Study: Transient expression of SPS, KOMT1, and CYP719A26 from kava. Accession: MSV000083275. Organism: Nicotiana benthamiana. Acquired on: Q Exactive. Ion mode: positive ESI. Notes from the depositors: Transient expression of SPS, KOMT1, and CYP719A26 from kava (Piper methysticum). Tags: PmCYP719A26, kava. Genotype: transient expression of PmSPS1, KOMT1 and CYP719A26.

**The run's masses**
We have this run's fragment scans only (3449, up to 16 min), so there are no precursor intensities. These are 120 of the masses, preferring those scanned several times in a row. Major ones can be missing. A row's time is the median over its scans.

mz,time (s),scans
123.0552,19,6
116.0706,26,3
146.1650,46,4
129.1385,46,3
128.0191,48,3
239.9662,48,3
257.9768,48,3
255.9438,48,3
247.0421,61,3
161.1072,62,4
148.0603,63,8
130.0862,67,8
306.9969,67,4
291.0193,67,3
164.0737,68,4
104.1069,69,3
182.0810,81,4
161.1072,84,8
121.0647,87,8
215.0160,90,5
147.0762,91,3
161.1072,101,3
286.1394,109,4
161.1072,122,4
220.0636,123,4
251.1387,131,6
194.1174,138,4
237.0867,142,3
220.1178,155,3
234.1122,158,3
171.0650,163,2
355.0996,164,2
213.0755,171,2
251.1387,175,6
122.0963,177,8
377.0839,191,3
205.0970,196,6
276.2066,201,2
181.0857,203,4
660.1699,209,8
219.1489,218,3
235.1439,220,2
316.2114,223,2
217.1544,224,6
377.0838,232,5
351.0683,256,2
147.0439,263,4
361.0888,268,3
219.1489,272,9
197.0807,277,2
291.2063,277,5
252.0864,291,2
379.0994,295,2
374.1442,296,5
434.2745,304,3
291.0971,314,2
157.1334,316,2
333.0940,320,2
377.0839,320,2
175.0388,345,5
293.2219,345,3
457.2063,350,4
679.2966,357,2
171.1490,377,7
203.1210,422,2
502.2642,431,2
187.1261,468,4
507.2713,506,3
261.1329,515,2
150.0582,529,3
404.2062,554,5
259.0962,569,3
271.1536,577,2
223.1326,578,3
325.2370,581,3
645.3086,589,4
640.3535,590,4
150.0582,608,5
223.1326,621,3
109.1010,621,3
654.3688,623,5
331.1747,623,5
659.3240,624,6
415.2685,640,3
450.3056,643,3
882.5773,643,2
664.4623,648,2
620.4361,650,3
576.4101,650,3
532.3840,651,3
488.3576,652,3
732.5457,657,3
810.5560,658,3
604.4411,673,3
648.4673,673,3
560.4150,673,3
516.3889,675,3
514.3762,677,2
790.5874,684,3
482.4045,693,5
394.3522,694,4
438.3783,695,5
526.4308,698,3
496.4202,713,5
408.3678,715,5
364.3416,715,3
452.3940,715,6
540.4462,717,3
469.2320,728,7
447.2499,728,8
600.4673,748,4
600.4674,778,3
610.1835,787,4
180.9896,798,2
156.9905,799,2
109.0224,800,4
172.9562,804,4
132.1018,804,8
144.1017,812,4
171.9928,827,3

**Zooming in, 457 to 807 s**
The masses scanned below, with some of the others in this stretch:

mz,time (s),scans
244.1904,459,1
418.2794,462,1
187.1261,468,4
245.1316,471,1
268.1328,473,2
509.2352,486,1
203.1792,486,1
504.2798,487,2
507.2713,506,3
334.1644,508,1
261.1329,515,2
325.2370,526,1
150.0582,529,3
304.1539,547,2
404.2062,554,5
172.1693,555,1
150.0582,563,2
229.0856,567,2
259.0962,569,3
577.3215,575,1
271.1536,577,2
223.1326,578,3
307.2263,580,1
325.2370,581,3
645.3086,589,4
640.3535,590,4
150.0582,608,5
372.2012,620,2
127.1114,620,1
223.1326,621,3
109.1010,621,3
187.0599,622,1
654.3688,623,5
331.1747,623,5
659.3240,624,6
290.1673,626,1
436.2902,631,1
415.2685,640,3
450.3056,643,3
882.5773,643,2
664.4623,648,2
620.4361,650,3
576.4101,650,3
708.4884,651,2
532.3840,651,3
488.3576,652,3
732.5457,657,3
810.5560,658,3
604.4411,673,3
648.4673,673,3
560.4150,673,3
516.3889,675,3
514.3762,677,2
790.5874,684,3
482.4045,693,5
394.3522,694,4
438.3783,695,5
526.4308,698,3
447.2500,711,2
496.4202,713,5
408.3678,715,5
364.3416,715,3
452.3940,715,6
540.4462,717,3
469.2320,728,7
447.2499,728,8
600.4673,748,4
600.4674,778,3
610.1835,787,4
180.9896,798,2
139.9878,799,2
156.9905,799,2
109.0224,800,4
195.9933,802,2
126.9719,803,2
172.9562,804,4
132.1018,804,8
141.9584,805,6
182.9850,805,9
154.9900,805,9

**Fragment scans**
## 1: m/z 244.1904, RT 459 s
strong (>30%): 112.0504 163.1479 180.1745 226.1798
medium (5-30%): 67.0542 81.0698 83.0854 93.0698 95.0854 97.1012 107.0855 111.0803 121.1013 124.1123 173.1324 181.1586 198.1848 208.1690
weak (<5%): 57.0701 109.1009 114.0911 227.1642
C13H26NO3+; most likely C13H25NO3 as [M+H]+. No structure assigned. Estimated probability 0.97. Likely class: Fatty Acyls.
Peak assignments:
227.1642 C13H23O3+ loss of NH3
226.1798 C13H24NO2+ loss of H2O
208.1690 C13H22NO+ loss of 2 H2O
198.1848 C12H24NO+ loss of CH2O2
181.1586 C12H21O+ loss of CH5NO2
180.1745 C12H22N+ loss of CH2O2 + H2O
173.1324 C13H17+
163.1479 C12H19+
124.1123 C8H14N+ loss of C5H12O3
121.1013 C9H13+
114.0911 C6H12NO+ loss of C7H14O2
111.0803 C7H11O+ loss of C6H15NO2
109.1009 C8H13+ loss of C5H13NO3
107.0855 C8H11+
97.1012 C7H13+ loss of C6H13NO3
95.0854 C7H11+ loss of C6H15NO3
93.0698 C7H9+
83.0854 C6H11+ loss of C7H15NO3
81.0698 C6H9+ loss of C7H17NO3
67.0542 C5H7+ loss of C8H19NO3
57.0701 C4H9+ loss of C9H17NO3
Chance of each structure for C13H25NO3 [M+H]+:
21% 13-amino-13-oxotridecanoic acid, NC(=O)CCCCCCCCCCCC(=O)O (in silico)
79% other

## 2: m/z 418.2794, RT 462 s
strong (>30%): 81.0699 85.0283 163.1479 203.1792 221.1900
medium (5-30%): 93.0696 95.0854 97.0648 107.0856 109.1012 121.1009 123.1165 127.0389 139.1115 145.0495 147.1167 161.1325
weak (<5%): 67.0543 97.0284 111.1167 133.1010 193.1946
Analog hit: 2-[(2E)-4-hydroxy-3,7-dimethylocta-2,6-dienoxy]-6-(hydroxymethyl)oxane-3,4,5-triol | CC(C)=CCC(O)C(C)=CCOC1OC(CO)C(O)C(O)C1O | [M+NH4]+ | delta +68.0626 | +C5H8. 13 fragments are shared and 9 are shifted. That gives C21H36O7 ([M+NH4]+). The link is tentative.
Peak assignments:
221.1900 C15H25O+ loss of C6H15NO6
203.1792 C15H23+
163.1479 C12H19+
161.1325 C12H17+
147.1167 C11H15+
145.0495 C6H9O4+
139.1115 C9H15O+
127.0389 C6H7O3+
123.1165 C9H15+
121.1009 C9H13+
111.1167 C8H15+
109.1012 C8H13+
107.0856 C8H11+
97.0648 C6H9O+
97.0284 C5H5O2+
95.0854 C7H11+
93.0696 C7H9+
85.0283 C4H5O2+
81.0699 C6H9+
67.0543 C5H7+

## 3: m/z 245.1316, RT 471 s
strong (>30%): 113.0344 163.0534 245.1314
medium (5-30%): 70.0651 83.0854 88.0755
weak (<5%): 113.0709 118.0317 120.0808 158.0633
Tentative composition C11H21N2O2S+. Estimated probability 0.75.
Peak assignments:
245.1314 C11H21N2O2S+ precursor
163.0534 C5H11N2O2S+ loss of C6H10
158.0633 C7H12NOS+ loss of C4H9NO
120.0808 C8H10N+
118.0317 C4H8NOS+ loss of C7H13NO
113.0709 C5H9N2O+ loss of C6H12OS
113.0344 C4H5N2O2+ loss of C7H16S
88.0755 C4H10NO+ loss of C7H11NOS
83.0854 C6H11+ loss of C5H10N2O2S
70.0651 C4H8N+ loss of C7H13NO2S

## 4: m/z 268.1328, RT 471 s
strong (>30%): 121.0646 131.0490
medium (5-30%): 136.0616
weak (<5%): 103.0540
Ion formula C17H18NO2+; adduct and structure open. Estimated probability 1.00. Likely class: Cinnamic acids and derivatives.
Peak assignments:
131.0490 C9H7O+ loss of C8H11NO
121.0646 C8H9O+ loss of C9H9NO
103.0540 C8H7+ loss of C9H11NO2

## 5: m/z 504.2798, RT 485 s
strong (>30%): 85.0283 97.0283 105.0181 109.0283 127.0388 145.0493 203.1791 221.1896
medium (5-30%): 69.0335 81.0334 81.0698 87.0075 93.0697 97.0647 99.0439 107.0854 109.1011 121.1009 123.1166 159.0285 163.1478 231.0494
C24H42NO10+; most likely C24H38O10 as [M+NH4]+. No structure assigned. Estimated probability 0.99.
Peak assignments:
231.0494 C9H11O7+
221.1896 C15H25O+
203.1791 C15H23+
163.1478 C12H19+
159.0285 C6H7O5+
145.0493 C6H9O4+
127.0388 C6H7O3+
123.1166 C9H15+
121.1009 C9H13+
109.1011 C8H13+
109.0283 C6H5O2+
107.0854 C8H11+
105.0181 C3H5O4+
99.0439 C5H7O2+
97.0647 C6H9O+
97.0283 C5H5O2+
93.0697 C7H9+
87.0075 C3H3O3+
85.0283 C4H5O2+
81.0698 C6H9+
81.0334 C5H5O+
69.0335 C4H5O+

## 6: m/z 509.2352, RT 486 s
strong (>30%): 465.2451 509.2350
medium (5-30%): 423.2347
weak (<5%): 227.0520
Elutes with scan 5, and the two masses fit one molecule, C24H38O10, as [M+NH4]+ there and [M+Na]+ here. The ion is then C24H38NaO10+.
Peak assignments:
509.2350 C24H38NaO10+ precursor
465.2451 C23H38NaO8+ loss of CO2
423.2347 C21H36NaO7+ loss of C3H2O3

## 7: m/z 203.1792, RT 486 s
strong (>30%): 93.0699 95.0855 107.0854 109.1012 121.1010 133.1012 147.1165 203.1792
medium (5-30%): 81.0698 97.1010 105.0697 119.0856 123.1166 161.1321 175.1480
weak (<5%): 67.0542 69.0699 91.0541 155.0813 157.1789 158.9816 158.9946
Ion formula C15H23+; adduct and structure open. Estimated probability 1.00.
Peak assignments:
203.1792 C15H23+ precursor
175.1480 C13H19+ loss of C2H4
161.1321 C12H17+ loss of C3H6
147.1165 C11H15+ loss of C4H8
133.1012 C10H13+ loss of C5H10
123.1166 C9H15+ loss of C6H8
121.1010 C9H13+ loss of C6H10
119.0856 C9H11+ loss of C6H12
109.1012 C8H13+ loss of C7H10
107.0854 C8H11+ loss of C7H12
105.0697 C8H9+ loss of C7H14
97.1010 C7H13+ loss of C8H10
95.0855 C7H11+ loss of C8H12
93.0699 C7H9+ loss of C8H14
91.0541 C7H7+ loss of C8H16
81.0698 C6H9+ loss of C9H14
69.0699 C5H9+ loss of C10H14
67.0542 C5H7+ loss of C10H16

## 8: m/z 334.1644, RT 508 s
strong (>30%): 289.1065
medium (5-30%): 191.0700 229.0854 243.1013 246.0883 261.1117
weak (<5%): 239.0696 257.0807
Ion formula C18H24NO5+; adduct and structure open. Estimated probability 0.99.
Peak assignments:
289.1065 C16H17O5+ loss of C2H7N
261.1117 C15H17O4+ loss of C3H7NO
257.0807 C15H13O4+
243.1013 C15H15O3+ loss of C3H9NO2
229.0854 C14H13O3+ loss of C4H11NO2
191.0700 C11H11O3+ loss of C7H13NO2

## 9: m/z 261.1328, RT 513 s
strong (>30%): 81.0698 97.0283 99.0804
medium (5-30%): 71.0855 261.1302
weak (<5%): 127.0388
Ion formula C12H21O6+; adduct and structure open. Estimated probability 0.92.
Peak assignments:
261.1302 C12H21O6+ precursor
127.0388 C6H7O3+ loss of C6H14O3
99.0804 C6H11O+ loss of C6H10O5
97.0283 C5H5O2+ loss of C7H16O4
81.0698 C6H9+ loss of C6H12O6
71.0855 C5H11+ loss of C7H10O6

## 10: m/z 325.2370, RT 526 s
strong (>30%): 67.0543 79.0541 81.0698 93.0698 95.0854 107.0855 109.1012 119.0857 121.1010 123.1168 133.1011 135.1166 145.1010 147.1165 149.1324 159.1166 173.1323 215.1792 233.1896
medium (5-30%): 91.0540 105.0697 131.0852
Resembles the [M+H]+ spectrum of MG 18:3 (m/z 353.2686); the precursor differs by -C2H4. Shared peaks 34, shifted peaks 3. Likely C19H32O4, observed as [M+H]+. Most simply C2H4 fewer (chain two carbons shorter), position undetermined.
Peak assignments:
233.1896 C16H25O+ loss of C3H8O3
215.1792 C16H23+
173.1323 C13H17+
159.1166 C12H15+
149.1324 C11H17+ loss of C8H16O4
147.1165 C11H15+ loss of C8H18O4
145.1010 C11H13+
135.1166 C10H15+ loss of C9H18O4
133.1011 C10H13+ loss of C9H20O4
131.0852 C10H11+
123.1168 C9H15+
121.1010 C9H13+
119.0857 C9H11+
109.1012 C8H13+
107.0855 C8H11+
105.0697 C8H9+
95.0854 C7H11+
93.0698 C7H9+
91.0540 C7H7+
81.0698 C6H9+
79.0541 C6H7+
67.0543 C5H7+

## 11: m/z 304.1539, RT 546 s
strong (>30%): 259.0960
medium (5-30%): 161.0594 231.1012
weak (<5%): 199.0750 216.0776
Ion formula C17H22NO4+; adduct and structure open. Estimated probability 0.99.
Peak assignments:
259.0960 C15H15O4+ loss of C2H7N
231.1012 C14H15O3+ loss of C3H7NO
199.0750 C13H11O2+ loss of C4H11NO2
161.0594 C10H9O2+ loss of C7H13NO2

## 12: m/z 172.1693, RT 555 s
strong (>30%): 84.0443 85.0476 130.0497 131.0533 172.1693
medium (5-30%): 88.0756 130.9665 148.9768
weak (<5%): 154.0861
Tentative composition C10H22NO+. This spectrum alone may not be enough to confirm it. Much of the strong signal is not assigned to this ion.

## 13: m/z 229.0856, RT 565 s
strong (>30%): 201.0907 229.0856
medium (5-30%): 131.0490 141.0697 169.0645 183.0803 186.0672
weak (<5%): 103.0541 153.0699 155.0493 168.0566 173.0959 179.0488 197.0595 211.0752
Level 2: Desmethoxyyangonin | C14H12O3 | [M+H]+ | O=c1cc(OC)cc(C=Cc2ccccc2)o1. Class: Kavalactones.
Peak assignments:
229.0856 C14H13O3+ precursor
211.0752 C14H11O2+ loss of H2O
201.0907 C13H13O2+ loss of CO
197.0595 C13H9O2+ loss of CH4O
186.0672 C12H10O2+•
183.0803 C13H11O+ loss of CH2O2
179.0488 C13H7O+
173.0959 C12H13O+ loss of C2O2
169.0645 C12H9O+ loss of C2H4O2
155.0493 C11H7O+ loss of C3H6O2
153.0699 C12H9+ loss of C2H4O3
141.0697 C11H9+ loss of C3H4O3
131.0490 C9H7O+ loss of C5H6O2
103.0541 C8H7+ (piece *C=Cc1ccccc1)

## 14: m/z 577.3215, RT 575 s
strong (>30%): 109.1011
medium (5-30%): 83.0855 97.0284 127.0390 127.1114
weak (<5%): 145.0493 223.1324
Ion formula C28H49O12+; adduct and structure open. Estimated probability 0.99.
Peak assignments:
223.1324 C13H19O3+
127.1114 C8H15O+
127.0390 C6H7O3+
109.1011 C8H13+
97.0284 C5H5O2+
83.0855 C6H11+

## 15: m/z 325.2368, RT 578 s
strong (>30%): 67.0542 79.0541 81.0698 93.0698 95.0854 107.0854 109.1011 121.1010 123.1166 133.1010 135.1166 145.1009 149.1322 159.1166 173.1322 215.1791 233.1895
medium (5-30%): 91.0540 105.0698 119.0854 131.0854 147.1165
Likely the lipid MG 16:3 (C19H32O4, [M+H]+). Estimated probability 0.87.
Peak assignments:
233.1895 C16H25O+ loss of C3H8O3
215.1791 C16H23+
173.1322 C13H17+
159.1166 C12H15+
149.1322 C11H17+ loss of C8H16O4
147.1165 C11H15+ loss of C8H18O4
145.1009 C11H13+
135.1166 C10H15+ loss of C9H18O4
133.1010 C10H13+ loss of C9H20O4
131.0854 C10H11+
123.1166 C9H15+
121.1010 C9H13+
119.0854 C9H11+
109.1011 C8H13+
107.0854 C8H11+
105.0698 C8H9+
95.0854 C7H11+
93.0698 C7H9+
91.0540 C7H7+
81.0698 C6H9+
79.0541 C6H7+
67.0542 C5H7+

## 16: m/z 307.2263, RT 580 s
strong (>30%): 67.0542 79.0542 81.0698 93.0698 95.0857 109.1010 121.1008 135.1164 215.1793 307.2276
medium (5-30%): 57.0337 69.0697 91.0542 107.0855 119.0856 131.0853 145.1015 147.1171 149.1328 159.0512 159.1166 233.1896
Appears at about the same time as scan 15, and the two masses fit one molecule, C19H32O4, as [M+H]+ there and [M+H-H2O]+ here. That would make the ion C19H31O3+.
Peak assignments:
307.2276 C19H31O3+ precursor
233.1896 C16H25O+ loss of C3H6O2
215.1793 C16H23+ loss of C3H8O3
159.1166 C12H15+ loss of C7H16O3
149.1328 C11H17+ loss of C8H14O3
147.1171 C11H15+ loss of C8H16O3
145.1015 C11H13+ loss of C8H18O3
135.1164 C10H15+ loss of C9H16O3
131.0853 C10H11+ loss of C9H20O3
121.1008 C9H13+ loss of C10H18O3
119.0856 C9H11+ loss of C10H20O3
109.1010 C8H13+ loss of C11H18O3
107.0855 C8H11+
95.0857 C7H11+
93.0698 C7H9+
91.0542 C7H7+
81.0698 C6H9+
79.0542 C6H7+
69.0697 C5H9+
67.0542 C5H7+
57.0337 C3H5O+

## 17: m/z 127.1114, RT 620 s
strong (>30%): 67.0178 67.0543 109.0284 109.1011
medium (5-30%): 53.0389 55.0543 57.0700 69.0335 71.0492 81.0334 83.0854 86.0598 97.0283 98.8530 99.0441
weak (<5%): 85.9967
Ion formula C8H15O+; adduct and structure open. Estimated probability 1.00.
Peak assignments:
109.1011 C8H13+ loss of H2O
83.0854 C6H11+ loss of C2H4O
71.0492 C4H7O+ loss of C4H8
69.0335 C4H5O+ loss of C4H10
67.0543 C5H7+ loss of C3H8O
57.0700 C4H9+ loss of C4H6O
55.0543 C4H7+ loss of C4H8O
53.0389 C4H5+ loss of C4H10O

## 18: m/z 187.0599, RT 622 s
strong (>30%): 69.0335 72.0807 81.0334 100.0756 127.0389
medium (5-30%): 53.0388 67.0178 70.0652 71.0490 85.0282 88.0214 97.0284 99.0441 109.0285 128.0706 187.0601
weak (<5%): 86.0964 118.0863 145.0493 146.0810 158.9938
Ion formula C8H11O5+; adduct and structure open. Estimated probability 1.00.
Peak assignments:
187.0601 C8H11O5+ precursor
127.0389 C6H7O3+ loss of C2H4O2
109.0285 C6H5O2+ loss of C2H6O3
99.0441 C5H7O2+ loss of C3H4O3
97.0284 C5H5O2+ loss of C3H6O3
85.0282 C4H5O2+ loss of C4H6O3
81.0334 C5H5O+ loss of C3H6O4
71.0490 C4H7O+ loss of C4H4O4
69.0335 C4H5O+ loss of C4H6O4
67.0178 C4H3O+ loss of C4H8O4
53.0388 C4H5+ loss of C4H6O5
Chance of each structure for C8H12O6 [M+H-H2O]+:
24% CC(=O)OC1C(O)C2COC(O2)C1O
23% CC(=O)OC1C2OCC(O2)C(O)C1O
53% other

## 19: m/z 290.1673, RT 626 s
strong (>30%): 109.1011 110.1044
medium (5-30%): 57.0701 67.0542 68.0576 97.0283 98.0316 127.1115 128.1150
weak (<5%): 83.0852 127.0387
Tentative composition C14H25O6+. The selected precursor is its M+1 isotope peak.

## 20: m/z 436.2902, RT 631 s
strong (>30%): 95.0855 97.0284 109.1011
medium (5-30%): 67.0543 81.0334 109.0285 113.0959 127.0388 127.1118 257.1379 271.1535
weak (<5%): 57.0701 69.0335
Candidate ion formulas, none certain: C21H42NO8+, score 0.86. The first would be C21H38O8 as [M+NH4]+. If C21H42NO8+: peaks explained: 127.1118 C8H15O+, 127.0388 C6H7O3+, 113.0959 C7H13O+, 109.1011 C8H13+, 109.0285 C6H5O2+, 97.0284 C5H5O2+, 95.0855 C7H11+, 81.0334 C5H5O+, 69.0335 C4H5O+, 67.0543 C5H7+.

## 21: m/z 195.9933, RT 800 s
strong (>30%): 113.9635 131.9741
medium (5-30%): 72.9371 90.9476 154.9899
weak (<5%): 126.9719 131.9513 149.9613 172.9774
Reads as inorganic or metal-containing ion. Estimated probability 0.80.

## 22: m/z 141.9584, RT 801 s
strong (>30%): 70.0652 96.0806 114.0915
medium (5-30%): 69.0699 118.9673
Unassigned.

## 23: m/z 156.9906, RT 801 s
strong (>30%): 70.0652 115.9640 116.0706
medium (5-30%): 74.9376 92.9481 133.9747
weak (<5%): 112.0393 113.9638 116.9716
Reads as inorganic or metal-containing ion. This scan alone may not settle the call. Estimated probability 0.78.

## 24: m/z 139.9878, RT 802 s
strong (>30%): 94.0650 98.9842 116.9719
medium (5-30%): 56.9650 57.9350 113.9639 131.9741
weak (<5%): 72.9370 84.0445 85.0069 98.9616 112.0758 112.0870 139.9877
Reads as inorganic or metal-containing ion. This scan alone may not settle the call. Estimated probability 0.78.

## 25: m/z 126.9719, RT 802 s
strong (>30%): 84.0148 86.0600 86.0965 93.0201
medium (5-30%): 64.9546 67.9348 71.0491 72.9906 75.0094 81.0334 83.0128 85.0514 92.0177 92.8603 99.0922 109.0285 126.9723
No annotation.

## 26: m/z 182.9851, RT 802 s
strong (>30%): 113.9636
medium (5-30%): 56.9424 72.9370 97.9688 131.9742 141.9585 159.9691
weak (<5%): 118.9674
Reads as inorganic or metal-containing ion. Estimated probability 0.80.

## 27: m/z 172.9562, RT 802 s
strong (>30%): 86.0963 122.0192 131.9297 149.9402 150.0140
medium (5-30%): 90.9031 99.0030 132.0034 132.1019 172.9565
Reads as inorganic or metal-containing ion. This scan alone may not settle the call. Estimated probability 0.78.

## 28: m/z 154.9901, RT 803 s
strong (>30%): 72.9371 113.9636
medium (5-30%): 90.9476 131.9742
Reads as inorganic or metal-containing ion. Estimated probability 0.80.

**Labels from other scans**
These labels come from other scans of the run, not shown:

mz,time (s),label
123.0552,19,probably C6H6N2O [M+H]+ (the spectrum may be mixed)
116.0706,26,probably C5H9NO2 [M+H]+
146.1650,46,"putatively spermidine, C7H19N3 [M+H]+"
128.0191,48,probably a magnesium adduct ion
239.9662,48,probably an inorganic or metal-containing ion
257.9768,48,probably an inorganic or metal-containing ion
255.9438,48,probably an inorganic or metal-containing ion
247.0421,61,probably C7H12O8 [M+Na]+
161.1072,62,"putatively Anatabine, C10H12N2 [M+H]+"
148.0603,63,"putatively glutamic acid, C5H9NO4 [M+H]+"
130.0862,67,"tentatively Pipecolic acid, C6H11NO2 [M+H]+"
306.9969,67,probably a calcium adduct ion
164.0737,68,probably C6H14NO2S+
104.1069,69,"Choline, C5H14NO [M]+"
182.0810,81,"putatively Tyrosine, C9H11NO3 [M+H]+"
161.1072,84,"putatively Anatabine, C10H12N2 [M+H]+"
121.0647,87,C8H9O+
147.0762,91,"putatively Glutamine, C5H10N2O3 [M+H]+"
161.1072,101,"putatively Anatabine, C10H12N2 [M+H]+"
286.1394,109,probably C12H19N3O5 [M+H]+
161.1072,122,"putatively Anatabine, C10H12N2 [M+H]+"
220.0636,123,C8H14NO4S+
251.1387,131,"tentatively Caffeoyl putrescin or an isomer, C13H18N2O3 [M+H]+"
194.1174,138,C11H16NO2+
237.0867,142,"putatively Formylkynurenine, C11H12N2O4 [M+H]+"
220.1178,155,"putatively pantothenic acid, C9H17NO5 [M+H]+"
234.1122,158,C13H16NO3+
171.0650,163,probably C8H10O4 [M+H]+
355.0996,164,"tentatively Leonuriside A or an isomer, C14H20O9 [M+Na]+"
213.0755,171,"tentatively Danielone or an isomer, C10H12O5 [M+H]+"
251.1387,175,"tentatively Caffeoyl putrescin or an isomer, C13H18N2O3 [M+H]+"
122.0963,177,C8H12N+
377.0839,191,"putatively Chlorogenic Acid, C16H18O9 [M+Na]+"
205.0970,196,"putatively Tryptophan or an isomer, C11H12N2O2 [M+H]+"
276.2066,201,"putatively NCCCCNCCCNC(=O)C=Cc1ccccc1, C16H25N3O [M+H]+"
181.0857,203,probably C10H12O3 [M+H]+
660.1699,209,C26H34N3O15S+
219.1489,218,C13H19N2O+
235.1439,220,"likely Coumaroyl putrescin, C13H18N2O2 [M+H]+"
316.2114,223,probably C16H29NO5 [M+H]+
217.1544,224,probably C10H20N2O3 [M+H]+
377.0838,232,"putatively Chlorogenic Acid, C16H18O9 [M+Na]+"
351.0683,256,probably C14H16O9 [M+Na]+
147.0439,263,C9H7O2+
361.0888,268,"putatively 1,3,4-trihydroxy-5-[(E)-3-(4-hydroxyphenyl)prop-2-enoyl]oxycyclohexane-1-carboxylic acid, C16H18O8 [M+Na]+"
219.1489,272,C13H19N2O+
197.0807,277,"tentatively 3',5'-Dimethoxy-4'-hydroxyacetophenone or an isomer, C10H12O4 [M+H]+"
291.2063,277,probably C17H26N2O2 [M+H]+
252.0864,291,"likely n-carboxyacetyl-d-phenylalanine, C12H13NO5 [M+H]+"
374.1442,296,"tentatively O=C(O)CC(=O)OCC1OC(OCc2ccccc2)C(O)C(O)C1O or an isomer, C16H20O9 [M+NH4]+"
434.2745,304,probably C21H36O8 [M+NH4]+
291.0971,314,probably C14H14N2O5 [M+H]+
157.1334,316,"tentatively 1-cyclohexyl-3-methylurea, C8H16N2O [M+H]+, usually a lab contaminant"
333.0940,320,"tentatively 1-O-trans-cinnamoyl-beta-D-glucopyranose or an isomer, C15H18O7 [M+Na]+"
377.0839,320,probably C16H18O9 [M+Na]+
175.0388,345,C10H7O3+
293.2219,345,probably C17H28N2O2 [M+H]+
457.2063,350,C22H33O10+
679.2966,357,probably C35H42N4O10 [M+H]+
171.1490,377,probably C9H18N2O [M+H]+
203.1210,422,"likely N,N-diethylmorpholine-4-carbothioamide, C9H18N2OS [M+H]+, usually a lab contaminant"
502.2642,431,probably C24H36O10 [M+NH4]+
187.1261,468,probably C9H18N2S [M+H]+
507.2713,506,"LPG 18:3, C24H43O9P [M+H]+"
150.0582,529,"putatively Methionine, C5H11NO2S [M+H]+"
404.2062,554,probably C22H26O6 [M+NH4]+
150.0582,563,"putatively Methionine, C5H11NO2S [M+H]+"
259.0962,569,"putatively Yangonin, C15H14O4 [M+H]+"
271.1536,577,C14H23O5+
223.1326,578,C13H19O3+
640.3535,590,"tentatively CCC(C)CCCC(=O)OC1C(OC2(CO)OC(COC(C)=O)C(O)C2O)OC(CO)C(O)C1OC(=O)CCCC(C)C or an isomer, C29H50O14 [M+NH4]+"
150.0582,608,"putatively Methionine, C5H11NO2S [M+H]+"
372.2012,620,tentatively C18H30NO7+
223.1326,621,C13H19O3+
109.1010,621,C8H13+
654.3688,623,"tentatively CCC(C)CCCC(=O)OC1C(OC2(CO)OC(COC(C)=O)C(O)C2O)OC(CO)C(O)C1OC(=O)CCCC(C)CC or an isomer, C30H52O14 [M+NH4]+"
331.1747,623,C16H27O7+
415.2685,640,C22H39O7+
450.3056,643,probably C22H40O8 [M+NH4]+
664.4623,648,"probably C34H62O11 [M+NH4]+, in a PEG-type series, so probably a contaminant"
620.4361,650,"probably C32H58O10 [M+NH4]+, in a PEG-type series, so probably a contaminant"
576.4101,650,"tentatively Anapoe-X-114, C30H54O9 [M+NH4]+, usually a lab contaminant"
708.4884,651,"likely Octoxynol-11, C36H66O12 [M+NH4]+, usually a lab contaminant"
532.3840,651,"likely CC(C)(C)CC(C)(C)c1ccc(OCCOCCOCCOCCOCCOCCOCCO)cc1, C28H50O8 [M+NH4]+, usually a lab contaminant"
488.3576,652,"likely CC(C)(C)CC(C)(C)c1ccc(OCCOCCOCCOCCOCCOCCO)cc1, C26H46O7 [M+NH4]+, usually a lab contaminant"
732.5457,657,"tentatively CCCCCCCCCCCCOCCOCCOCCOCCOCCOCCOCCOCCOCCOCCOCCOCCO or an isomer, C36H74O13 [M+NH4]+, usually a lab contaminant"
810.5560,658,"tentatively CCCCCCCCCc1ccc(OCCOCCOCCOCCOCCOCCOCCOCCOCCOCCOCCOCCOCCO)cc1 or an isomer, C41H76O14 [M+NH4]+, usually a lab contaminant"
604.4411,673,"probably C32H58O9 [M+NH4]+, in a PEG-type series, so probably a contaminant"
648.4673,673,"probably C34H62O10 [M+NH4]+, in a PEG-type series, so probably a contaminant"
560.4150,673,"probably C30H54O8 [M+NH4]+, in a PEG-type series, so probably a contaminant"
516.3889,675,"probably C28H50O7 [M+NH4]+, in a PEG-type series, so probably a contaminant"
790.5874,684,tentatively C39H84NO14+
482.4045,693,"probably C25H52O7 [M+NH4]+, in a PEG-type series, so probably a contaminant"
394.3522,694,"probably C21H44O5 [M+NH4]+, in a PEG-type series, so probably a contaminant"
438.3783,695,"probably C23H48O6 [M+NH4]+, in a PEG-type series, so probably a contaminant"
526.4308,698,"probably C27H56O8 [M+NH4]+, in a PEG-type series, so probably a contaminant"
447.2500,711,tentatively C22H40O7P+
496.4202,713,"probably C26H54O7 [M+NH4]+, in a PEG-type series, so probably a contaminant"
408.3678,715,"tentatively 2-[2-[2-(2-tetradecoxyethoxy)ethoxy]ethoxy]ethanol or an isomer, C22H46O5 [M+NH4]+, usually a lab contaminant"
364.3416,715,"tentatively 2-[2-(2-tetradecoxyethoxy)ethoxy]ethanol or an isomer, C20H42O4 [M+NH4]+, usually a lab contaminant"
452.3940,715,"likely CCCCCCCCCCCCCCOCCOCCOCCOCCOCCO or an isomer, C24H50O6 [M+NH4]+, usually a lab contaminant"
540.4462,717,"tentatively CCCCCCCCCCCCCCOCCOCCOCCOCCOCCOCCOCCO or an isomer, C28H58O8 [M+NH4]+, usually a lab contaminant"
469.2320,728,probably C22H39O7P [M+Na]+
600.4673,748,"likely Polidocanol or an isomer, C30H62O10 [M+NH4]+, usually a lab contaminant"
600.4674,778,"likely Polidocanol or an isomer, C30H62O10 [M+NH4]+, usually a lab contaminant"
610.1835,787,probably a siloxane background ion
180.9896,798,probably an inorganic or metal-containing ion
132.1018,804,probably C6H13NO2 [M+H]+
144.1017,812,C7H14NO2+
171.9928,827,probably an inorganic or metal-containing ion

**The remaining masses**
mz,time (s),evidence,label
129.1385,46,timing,probably [M+H-NH3]+ of the molecule that gives 146.1650 (putatively spermidine)
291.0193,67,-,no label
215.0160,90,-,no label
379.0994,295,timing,probably [M+Na]+ of the molecule that gives 374.1442 (tentatively O=C(O)CC(=O)OCC1OC(OCc2ccccc2)C(O)C(O)C1O or an isomer)
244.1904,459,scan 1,probably C13H25NO3 [M+H]+
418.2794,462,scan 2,probably C21H36O7 [M+NH4]+
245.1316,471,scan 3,tentatively C11H21N2O2S+
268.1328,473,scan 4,C17H18NO2+
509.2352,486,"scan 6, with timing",probably [M+Na]+ of the molecule that gives 504.2798 (C24H38O10)
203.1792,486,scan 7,C15H23+
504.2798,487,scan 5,probably C24H38O10 [M+NH4]+
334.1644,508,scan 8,C18H24NO5+
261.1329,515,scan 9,C12H21O6+
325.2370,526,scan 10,probably C19H32O4 [M+H]+
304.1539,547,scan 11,C17H22NO4+
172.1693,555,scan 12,tentatively C10H22NO+ (the spectrum may be mixed)
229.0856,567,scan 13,"putatively Desmethoxyyangonin, C14H12O3 [M+H]+"
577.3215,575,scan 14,C28H49O12+
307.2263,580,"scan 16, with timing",probably [M+H-H2O]+ of the molecule that gives 325.2370 (likely MG 16:3)
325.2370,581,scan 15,"likely MG 16:3, C19H32O4 [M+H]+"
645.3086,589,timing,probably [M+Na]+ of the molecule that gives 640.3535 (C29H50O14)
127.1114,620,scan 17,C8H15O+
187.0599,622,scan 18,C8H11O5+
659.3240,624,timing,probably [M+Na]+ of the molecule that gives 654.3688 (C30H52O14)
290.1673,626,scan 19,perhaps an isotope peak of C14H25O6+
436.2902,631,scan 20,no label
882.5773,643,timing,probably [2M+NH4]+ of the molecule that gives 450.3056 (C22H40O8)
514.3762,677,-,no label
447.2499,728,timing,probably [M+H]+ of the molecule that gives 469.2320 (C22H39O7P)
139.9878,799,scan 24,probably an inorganic or metal-containing ion
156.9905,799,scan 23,probably an inorganic or metal-containing ion
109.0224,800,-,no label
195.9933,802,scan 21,probably an inorganic or metal-containing ion
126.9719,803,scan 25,no label
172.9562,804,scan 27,probably an inorganic or metal-containing ion
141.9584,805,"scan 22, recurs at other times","no label (perhaps background, or a peak's tail)"
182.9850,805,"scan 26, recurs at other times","probably an inorganic or metal-containing ion (perhaps background, or a peak's tail)"
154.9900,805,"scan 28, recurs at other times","probably an inorganic or metal-containing ion (perhaps background, or a peak's tail)"

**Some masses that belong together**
- At 46 s, 2 masses probably come from one molecule, putatively spermidine (C7H19N3): 146.1650 [M+H]+ and 129.1385 [M+H-NH3]+.
- At 296 s, 2 masses probably come from one molecule, tentatively O=C(O)CC(=O)OCC1OC(OCc2ccccc2)C(O)C(O)C1O or an isomer (C16H20O9): 374.1442 [M+NH4]+ and 379.0994 [M+Na]+.
- At 487 s, 2 masses probably come from one molecule, C24H38O10: 504.2798 [M+NH4]+ and 509.2352 [M+Na]+.
- At 581 s, 2 masses probably come from one molecule, likely MG 16:3 (C19H32O4): 325.2370 [M+H]+ and 307.2263 [M+H-H2O]+.
- At 590 s, 2 masses probably come from one molecule, tentatively CCC(C)CCCC(=O)OC1C(OC2(CO)OC(COC(C)=O)C(O)C2O)OC(CO)C(O)C1OC(=O)CCCC(C)C or an isomer (C29H50O14): 640.3535 [M+NH4]+ and 645.3086 [M+Na]+.
- At 623 s, 2 masses probably come from one molecule, tentatively CCC(C)CCCC(=O)OC1C(OC2(CO)OC(COC(C)=O)C(O)C2O)OC(CO)C(O)C1OC(=O)CCCC(C)CC or an isomer (C30H52O14): 654.3688 [M+NH4]+ and 659.3240 [M+Na]+.
- At 643 s, 2 masses probably come from one molecule, C22H40O8: 450.3056 [M+NH4]+ and 882.5773 [2M+NH4]+.
- At 728 s, 2 masses probably come from one molecule, C22H39O7P: 469.2320 [M+Na]+ and 447.2499 [M+H]+.